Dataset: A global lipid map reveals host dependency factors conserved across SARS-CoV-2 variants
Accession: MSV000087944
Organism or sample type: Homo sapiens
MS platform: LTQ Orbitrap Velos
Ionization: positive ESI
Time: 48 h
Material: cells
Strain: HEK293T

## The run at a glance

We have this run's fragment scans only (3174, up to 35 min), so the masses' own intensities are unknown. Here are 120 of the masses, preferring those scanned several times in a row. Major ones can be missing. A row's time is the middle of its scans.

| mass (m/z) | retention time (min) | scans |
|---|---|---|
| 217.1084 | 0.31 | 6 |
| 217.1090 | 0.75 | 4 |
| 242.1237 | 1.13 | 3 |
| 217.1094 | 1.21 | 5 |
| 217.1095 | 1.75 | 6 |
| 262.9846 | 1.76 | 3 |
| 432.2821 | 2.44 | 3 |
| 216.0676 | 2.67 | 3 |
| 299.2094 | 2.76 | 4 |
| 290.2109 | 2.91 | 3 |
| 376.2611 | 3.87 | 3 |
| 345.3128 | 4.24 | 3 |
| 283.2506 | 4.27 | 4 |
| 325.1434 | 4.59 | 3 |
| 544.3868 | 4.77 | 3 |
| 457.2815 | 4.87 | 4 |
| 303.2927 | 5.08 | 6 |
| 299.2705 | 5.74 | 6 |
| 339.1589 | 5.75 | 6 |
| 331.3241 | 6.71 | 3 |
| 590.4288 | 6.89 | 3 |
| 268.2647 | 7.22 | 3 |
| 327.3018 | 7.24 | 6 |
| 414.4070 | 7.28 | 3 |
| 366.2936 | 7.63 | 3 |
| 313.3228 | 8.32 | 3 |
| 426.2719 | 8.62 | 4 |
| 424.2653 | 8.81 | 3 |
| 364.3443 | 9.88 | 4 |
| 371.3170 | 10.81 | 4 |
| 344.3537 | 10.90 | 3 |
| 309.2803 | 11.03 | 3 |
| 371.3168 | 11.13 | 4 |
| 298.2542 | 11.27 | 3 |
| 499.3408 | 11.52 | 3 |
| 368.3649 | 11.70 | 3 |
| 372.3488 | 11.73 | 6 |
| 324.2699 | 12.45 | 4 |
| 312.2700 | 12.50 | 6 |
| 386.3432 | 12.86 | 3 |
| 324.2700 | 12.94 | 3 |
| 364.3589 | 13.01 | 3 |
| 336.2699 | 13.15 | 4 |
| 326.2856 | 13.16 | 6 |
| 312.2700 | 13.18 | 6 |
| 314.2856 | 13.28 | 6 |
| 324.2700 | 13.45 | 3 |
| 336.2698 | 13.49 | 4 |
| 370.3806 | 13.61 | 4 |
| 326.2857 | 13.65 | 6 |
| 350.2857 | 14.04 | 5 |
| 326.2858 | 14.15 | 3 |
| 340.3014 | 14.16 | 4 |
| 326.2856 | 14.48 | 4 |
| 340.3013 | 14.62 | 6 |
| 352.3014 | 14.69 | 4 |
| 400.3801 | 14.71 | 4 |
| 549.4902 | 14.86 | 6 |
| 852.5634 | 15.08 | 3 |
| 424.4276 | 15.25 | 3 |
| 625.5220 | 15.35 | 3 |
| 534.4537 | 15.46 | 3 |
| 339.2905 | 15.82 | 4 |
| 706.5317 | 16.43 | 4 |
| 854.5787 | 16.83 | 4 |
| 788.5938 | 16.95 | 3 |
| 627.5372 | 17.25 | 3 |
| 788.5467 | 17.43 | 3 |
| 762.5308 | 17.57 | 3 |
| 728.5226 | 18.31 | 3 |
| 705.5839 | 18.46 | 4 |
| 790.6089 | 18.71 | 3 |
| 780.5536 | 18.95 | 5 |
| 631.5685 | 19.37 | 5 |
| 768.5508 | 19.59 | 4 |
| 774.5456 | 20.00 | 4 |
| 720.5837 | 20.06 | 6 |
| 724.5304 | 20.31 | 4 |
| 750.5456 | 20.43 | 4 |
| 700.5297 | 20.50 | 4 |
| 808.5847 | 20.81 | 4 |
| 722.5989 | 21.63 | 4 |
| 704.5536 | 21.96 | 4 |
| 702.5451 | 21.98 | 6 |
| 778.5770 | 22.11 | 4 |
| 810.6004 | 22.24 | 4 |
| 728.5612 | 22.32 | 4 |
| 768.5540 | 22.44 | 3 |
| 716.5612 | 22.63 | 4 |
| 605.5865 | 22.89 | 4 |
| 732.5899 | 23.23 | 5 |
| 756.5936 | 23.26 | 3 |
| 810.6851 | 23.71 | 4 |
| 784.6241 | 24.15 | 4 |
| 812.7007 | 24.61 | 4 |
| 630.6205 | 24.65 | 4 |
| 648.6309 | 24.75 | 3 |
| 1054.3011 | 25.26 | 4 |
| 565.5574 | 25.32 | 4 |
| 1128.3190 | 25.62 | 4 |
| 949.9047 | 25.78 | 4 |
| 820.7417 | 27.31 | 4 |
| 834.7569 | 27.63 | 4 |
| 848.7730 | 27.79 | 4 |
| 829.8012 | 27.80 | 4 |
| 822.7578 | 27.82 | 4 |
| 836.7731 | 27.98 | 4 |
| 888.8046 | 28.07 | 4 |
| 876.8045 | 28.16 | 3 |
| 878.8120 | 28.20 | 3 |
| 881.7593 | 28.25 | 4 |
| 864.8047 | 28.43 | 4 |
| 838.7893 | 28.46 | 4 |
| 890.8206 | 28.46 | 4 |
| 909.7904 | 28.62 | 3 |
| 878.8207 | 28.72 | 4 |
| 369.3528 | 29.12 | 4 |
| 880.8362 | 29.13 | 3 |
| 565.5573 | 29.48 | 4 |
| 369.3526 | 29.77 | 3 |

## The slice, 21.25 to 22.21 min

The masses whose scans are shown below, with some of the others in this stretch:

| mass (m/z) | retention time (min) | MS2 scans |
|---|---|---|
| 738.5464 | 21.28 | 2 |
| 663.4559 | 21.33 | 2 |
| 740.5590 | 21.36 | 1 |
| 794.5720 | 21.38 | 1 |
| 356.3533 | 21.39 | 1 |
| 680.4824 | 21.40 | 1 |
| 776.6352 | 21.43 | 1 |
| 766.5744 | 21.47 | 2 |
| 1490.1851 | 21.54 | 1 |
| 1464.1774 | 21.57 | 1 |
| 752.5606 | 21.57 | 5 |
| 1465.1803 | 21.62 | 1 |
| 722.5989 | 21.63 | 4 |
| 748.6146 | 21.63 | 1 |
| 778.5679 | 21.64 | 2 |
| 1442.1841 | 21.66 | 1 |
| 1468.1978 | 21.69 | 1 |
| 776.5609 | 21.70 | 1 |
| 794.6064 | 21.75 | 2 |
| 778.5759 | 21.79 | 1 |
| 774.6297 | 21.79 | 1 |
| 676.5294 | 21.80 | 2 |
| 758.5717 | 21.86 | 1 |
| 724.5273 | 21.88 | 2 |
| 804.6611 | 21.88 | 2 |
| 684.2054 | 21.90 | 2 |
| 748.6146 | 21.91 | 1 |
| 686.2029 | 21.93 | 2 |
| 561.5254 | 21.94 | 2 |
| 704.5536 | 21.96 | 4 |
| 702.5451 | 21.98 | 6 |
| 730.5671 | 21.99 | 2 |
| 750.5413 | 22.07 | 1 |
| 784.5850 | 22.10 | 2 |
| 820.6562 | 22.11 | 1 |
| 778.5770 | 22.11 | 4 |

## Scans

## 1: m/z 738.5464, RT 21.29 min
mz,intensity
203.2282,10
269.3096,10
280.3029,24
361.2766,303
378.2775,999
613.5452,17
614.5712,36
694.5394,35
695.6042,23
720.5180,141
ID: Probably PC O-34:5, C42H76NO7P, as [M+H]+. (p = 0.74).
Peaks: m/z 378.2775 C19H41NO4P+

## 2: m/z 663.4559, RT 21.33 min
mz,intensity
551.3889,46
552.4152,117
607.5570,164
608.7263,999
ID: The ion is C42H64O4P+. This scan alone may not settle the call. Much of the strong signal is not assigned to this ion.

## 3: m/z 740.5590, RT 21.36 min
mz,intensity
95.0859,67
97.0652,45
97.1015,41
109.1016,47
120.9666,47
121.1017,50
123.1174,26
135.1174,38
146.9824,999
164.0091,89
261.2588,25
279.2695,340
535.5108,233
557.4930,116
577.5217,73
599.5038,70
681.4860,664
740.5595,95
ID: C40H80NNaO7P+; most likely C40H80NO7P as [M+Na]+. No structure assigned. (p = 0.88).
Peaks: m/z 740.5595 precursor; m/z 681.4860 C37H71NaO7P+ (C3H9N lost); m/z 577.5217 C37H69O4+; m/z 557.4930 C35H66NaO3+ (C5H14NO4P lost); m/z 535.5108 C35H67O3+; m/z 279.2695 C19H35O+; m/z 164.0091 C2H8NNaO4P+; m/z 146.9824 C2H5NaO4P+; m/z 121.1017 C9H13+; m/z 109.1016 C8H13+; m/z 97.1015 C7H13+; m/z 97.0652 C6H9O+; m/z 95.0859 C7H11+

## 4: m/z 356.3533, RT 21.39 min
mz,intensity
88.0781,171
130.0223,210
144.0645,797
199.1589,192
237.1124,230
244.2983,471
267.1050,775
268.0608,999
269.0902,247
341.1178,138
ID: Tentative composition C22H46NO2+. Much of the strong signal is not assigned to this ion.

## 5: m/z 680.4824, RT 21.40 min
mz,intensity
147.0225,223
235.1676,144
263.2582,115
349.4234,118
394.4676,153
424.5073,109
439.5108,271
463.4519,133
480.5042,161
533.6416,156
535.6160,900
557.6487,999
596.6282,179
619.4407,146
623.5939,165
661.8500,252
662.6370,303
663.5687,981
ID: Tentative composition C42H67NO4P+. Another ion of the same compound would help confirm this. Much of the strong signal is not assigned to this ion.

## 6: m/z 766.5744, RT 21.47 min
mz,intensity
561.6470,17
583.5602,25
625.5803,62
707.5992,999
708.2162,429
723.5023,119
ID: Tentative composition C44H81NO7P+. This scan alone may not settle the call.

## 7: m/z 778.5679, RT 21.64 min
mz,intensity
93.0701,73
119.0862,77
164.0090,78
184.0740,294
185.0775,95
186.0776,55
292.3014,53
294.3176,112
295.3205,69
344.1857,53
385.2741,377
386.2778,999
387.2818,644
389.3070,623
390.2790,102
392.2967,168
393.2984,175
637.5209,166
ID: Tentative composition C45H79NO7P+. What was isolated is the M+2 isotope of that ion. (p = 0.54)

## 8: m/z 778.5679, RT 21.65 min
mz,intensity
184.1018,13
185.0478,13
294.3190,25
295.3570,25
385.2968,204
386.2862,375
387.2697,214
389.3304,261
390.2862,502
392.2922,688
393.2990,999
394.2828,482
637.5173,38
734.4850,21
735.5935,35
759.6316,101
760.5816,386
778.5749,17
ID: Tentative composition C45H79NO7P+. What was isolated is the M+2 isotope of that ion.

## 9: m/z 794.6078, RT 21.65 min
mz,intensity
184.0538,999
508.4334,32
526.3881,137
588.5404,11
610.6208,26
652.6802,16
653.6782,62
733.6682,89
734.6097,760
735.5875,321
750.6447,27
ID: Probably PC O-38:5, C46H84NO7P, as [M+H]+. This scan alone may not settle the call. (p = 0.80).
Peaks: m/z 526.3881 C26H57NO7P+

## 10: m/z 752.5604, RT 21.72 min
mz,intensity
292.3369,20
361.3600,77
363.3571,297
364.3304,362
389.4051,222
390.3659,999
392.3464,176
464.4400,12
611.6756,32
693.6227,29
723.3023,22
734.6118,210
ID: Tentative composition C43H79NO7P+. This scan alone may not settle the call.

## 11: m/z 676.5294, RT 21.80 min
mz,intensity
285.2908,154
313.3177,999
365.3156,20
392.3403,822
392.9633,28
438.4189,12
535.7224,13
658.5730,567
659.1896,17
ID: Tentative composition C37H75NO7P+. This scan alone may not settle the call. Much of the strong signal is not assigned to this ion.

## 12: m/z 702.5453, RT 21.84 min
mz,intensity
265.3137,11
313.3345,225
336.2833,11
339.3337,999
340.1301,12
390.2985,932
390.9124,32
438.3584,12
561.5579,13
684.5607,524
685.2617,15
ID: Tentative composition C39H77NO7P+. This scan alone may not settle the call. Much of the strong signal is not assigned to this ion.

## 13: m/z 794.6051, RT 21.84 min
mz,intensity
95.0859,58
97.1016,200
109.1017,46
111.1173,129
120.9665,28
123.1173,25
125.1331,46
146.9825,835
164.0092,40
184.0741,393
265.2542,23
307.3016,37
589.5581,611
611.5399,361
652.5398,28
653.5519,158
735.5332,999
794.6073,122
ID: Tentatively the lipid PC O-36:2 (C44H86NO7P, [M+Na]+). (p = 0.65).
Peaks: m/z 794.6073 precursor; m/z 735.5332 C41H77NaO7P+ (C3H9N lost); m/z 611.5399 C39H72NaO3+ (C5H14NO4P lost); m/z 589.5581 C39H73O3+; m/z 164.0092 C2H8NNaO4P+; m/z 146.9825 C2H5NaO4P+; m/z 125.1331 C9H17+; m/z 111.1173 C8H15+; m/z 109.1017 C8H13+; m/z 97.1016 C7H13+; m/z 95.0859 C7H11+

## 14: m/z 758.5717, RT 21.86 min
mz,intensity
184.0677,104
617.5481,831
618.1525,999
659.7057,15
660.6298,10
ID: Tentative composition C42H81NO8P+. This scan alone may not settle the call. Much of the strong signal is not assigned to this ion.

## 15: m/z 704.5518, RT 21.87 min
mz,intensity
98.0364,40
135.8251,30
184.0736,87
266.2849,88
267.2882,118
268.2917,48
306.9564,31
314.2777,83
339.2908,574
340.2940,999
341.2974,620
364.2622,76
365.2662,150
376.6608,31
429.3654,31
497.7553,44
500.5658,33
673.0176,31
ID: Tentative composition C39H77NO7P+. What was isolated is the M+2 isotope of that ion.

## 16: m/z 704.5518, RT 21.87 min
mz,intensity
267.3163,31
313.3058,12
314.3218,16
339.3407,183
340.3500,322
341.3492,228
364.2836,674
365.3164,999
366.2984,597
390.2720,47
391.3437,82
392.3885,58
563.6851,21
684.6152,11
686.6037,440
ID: Tentative composition C39H77NO7P+. What was isolated is the M+2 isotope of that ion.

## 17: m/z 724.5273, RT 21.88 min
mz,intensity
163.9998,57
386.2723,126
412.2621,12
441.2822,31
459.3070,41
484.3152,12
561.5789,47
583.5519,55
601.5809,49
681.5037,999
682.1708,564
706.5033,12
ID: The ion is C39H76NNaO7P+. This scan alone may not settle the call.

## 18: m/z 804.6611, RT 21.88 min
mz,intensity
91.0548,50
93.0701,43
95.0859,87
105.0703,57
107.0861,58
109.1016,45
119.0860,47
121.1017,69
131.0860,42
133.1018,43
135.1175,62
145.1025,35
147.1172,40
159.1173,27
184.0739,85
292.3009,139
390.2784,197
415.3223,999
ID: Low-mass fragments fit 135.1175 C10H15+, 121.1017 C9H13+, 107.0861 C8H11+, 105.0703 C8H9+, 95.0859 C7H11+. No confident formula. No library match.

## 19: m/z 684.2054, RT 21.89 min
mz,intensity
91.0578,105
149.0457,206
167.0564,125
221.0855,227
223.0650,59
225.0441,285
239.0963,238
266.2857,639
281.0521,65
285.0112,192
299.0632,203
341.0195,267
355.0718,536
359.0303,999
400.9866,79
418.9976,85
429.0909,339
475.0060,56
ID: Reads as siloxane background ion. (p = 0.95)

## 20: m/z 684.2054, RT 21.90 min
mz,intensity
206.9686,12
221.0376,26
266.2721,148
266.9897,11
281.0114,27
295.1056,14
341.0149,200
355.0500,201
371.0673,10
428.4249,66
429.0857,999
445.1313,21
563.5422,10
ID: Reads as siloxane background ion. This scan alone may not settle the call. (p = 0.93)

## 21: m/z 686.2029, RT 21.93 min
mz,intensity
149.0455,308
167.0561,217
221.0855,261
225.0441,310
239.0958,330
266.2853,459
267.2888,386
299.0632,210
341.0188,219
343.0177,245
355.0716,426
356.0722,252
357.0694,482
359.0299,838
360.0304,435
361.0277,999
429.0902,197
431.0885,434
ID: Reads as siloxane background ion. (p = 0.95)

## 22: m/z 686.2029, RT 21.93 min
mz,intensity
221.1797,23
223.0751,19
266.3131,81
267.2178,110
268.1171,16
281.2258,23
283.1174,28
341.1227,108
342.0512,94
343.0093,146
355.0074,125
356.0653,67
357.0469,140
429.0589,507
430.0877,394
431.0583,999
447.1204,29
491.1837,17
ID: Reads as siloxane background ion. This scan alone may not settle the call. (p = 0.93)

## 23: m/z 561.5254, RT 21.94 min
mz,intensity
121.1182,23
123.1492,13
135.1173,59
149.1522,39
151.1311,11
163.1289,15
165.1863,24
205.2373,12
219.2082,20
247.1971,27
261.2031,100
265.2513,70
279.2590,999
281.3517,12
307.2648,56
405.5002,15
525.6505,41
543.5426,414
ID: Tentative composition C37H69O3+. This scan alone may not settle the call. Much of the strong signal is not assigned to this ion.

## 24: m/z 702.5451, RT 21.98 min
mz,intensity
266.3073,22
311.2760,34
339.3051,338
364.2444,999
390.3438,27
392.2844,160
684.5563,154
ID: Tentative composition C39H77NO7P+. This scan alone may not settle the call.

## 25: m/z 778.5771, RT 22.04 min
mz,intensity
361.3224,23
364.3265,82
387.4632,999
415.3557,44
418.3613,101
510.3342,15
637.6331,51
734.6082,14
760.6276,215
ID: Tentative composition C45H81NO7P+. Much of the strong signal is not assigned to this ion.

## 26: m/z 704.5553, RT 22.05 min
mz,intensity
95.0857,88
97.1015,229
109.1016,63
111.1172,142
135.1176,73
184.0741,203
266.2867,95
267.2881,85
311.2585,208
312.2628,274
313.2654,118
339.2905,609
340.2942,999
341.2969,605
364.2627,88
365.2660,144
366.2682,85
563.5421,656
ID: Low-mass fragments fit 135.1176 C10H15+, 111.1172 C8H15+, 109.1016 C8H13+, 97.1015 C7H13+, 95.0857 C7H11+. No confident formula. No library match.

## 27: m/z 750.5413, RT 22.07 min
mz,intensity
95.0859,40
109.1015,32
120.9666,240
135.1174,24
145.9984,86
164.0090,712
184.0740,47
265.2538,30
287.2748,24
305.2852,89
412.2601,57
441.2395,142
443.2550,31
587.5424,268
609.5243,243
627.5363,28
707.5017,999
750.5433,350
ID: Tentatively the lipid PE O-36:3 (C41H78NO7P, [M+Na]+). Another ion of the same compound would help confirm this. (p = 0.55).
Peaks: m/z 750.5433 precursor; m/z 707.5017 C39H73NaO7P+ (C2H5N lost); m/z 587.5424 C39H71O3+ (C2H7NNaO4P lost); m/z 441.2395 C21H39NaO6P+; m/z 412.2601 C20H40NNaO4P+; m/z 305.2852 C21H37O+; m/z 164.0090 C2H8NNaO4P+; m/z 145.9984 C2H6NNaO3P+; m/z 95.0859 C7H11+

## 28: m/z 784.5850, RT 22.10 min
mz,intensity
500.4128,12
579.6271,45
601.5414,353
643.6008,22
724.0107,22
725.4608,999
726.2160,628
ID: Tentative composition C42H84NNaO8P+. Much of the strong signal is not assigned to this ion.

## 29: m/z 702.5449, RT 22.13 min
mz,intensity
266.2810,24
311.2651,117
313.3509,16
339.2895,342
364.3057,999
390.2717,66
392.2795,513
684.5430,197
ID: Tentative composition C39H77NO7P+.

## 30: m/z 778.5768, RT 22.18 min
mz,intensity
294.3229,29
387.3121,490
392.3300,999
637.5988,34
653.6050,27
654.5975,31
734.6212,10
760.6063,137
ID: Tentative composition C45H81NO7P+. This scan alone may not settle the call. (p = 0.79).
Peaks: m/z 392.3300 C21H47NO3P+

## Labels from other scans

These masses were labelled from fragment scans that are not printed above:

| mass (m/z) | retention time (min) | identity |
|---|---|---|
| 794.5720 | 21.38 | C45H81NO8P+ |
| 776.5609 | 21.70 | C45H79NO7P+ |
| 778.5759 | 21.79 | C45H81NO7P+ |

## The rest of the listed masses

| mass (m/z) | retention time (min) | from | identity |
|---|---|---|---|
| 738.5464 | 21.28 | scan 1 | likely PC O-34:5, C42H76NO7P [M+H]+ |
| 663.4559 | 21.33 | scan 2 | probably C42H64O4P+ (the spectrum may be mixed) |
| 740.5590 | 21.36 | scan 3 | probably C40H80NO7P [M+Na]+ |
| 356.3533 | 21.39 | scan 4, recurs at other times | tentatively C22H46NO2+ (the spectrum may be mixed) (perhaps background, or a peak's tail) |
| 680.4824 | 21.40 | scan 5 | tentatively C42H67NO4P+ (the spectrum may be mixed) |
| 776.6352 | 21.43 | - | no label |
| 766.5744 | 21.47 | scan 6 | tentatively C44H81NO7P+ |
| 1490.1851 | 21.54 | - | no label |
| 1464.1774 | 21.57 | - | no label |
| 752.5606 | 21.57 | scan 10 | tentatively C43H79NO7P+ |
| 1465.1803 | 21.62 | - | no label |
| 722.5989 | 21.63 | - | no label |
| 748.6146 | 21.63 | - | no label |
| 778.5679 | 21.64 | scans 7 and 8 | perhaps an isotope peak of C45H79NO7P+ |
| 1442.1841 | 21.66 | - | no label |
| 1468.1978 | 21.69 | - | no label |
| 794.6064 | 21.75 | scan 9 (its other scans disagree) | likely PC O-38:5, C46H84NO7P [M+H]+ |
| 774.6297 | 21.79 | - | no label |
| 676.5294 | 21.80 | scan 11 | tentatively C37H75NO7P+ (the spectrum may be mixed) |
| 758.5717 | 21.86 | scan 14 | tentatively C42H81NO8P+ (the spectrum may be mixed) |
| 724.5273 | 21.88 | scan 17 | probably C39H76NNaO7P+ |
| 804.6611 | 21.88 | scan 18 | no label |
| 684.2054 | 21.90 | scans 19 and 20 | probably a siloxane background ion |
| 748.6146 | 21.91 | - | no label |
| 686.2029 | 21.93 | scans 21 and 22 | probably a siloxane background ion |
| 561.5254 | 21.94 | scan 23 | tentatively C37H69O3+ (the spectrum may be mixed) |
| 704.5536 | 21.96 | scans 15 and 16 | perhaps an isotope peak of C39H77NO7P+ |
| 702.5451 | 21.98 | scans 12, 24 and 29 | tentatively C39H77NO7P+ (the spectrum may be mixed) |
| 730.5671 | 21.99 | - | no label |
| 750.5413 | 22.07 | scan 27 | tentatively PE O-36:3, C41H78NO7P [M+Na]+ |
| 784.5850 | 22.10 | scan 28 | tentatively C42H84NNaO8P+ (the spectrum may be mixed) |
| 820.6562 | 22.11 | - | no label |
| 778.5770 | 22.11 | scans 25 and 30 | tentatively C45H81NO7P+ (the spectrum may be mixed) |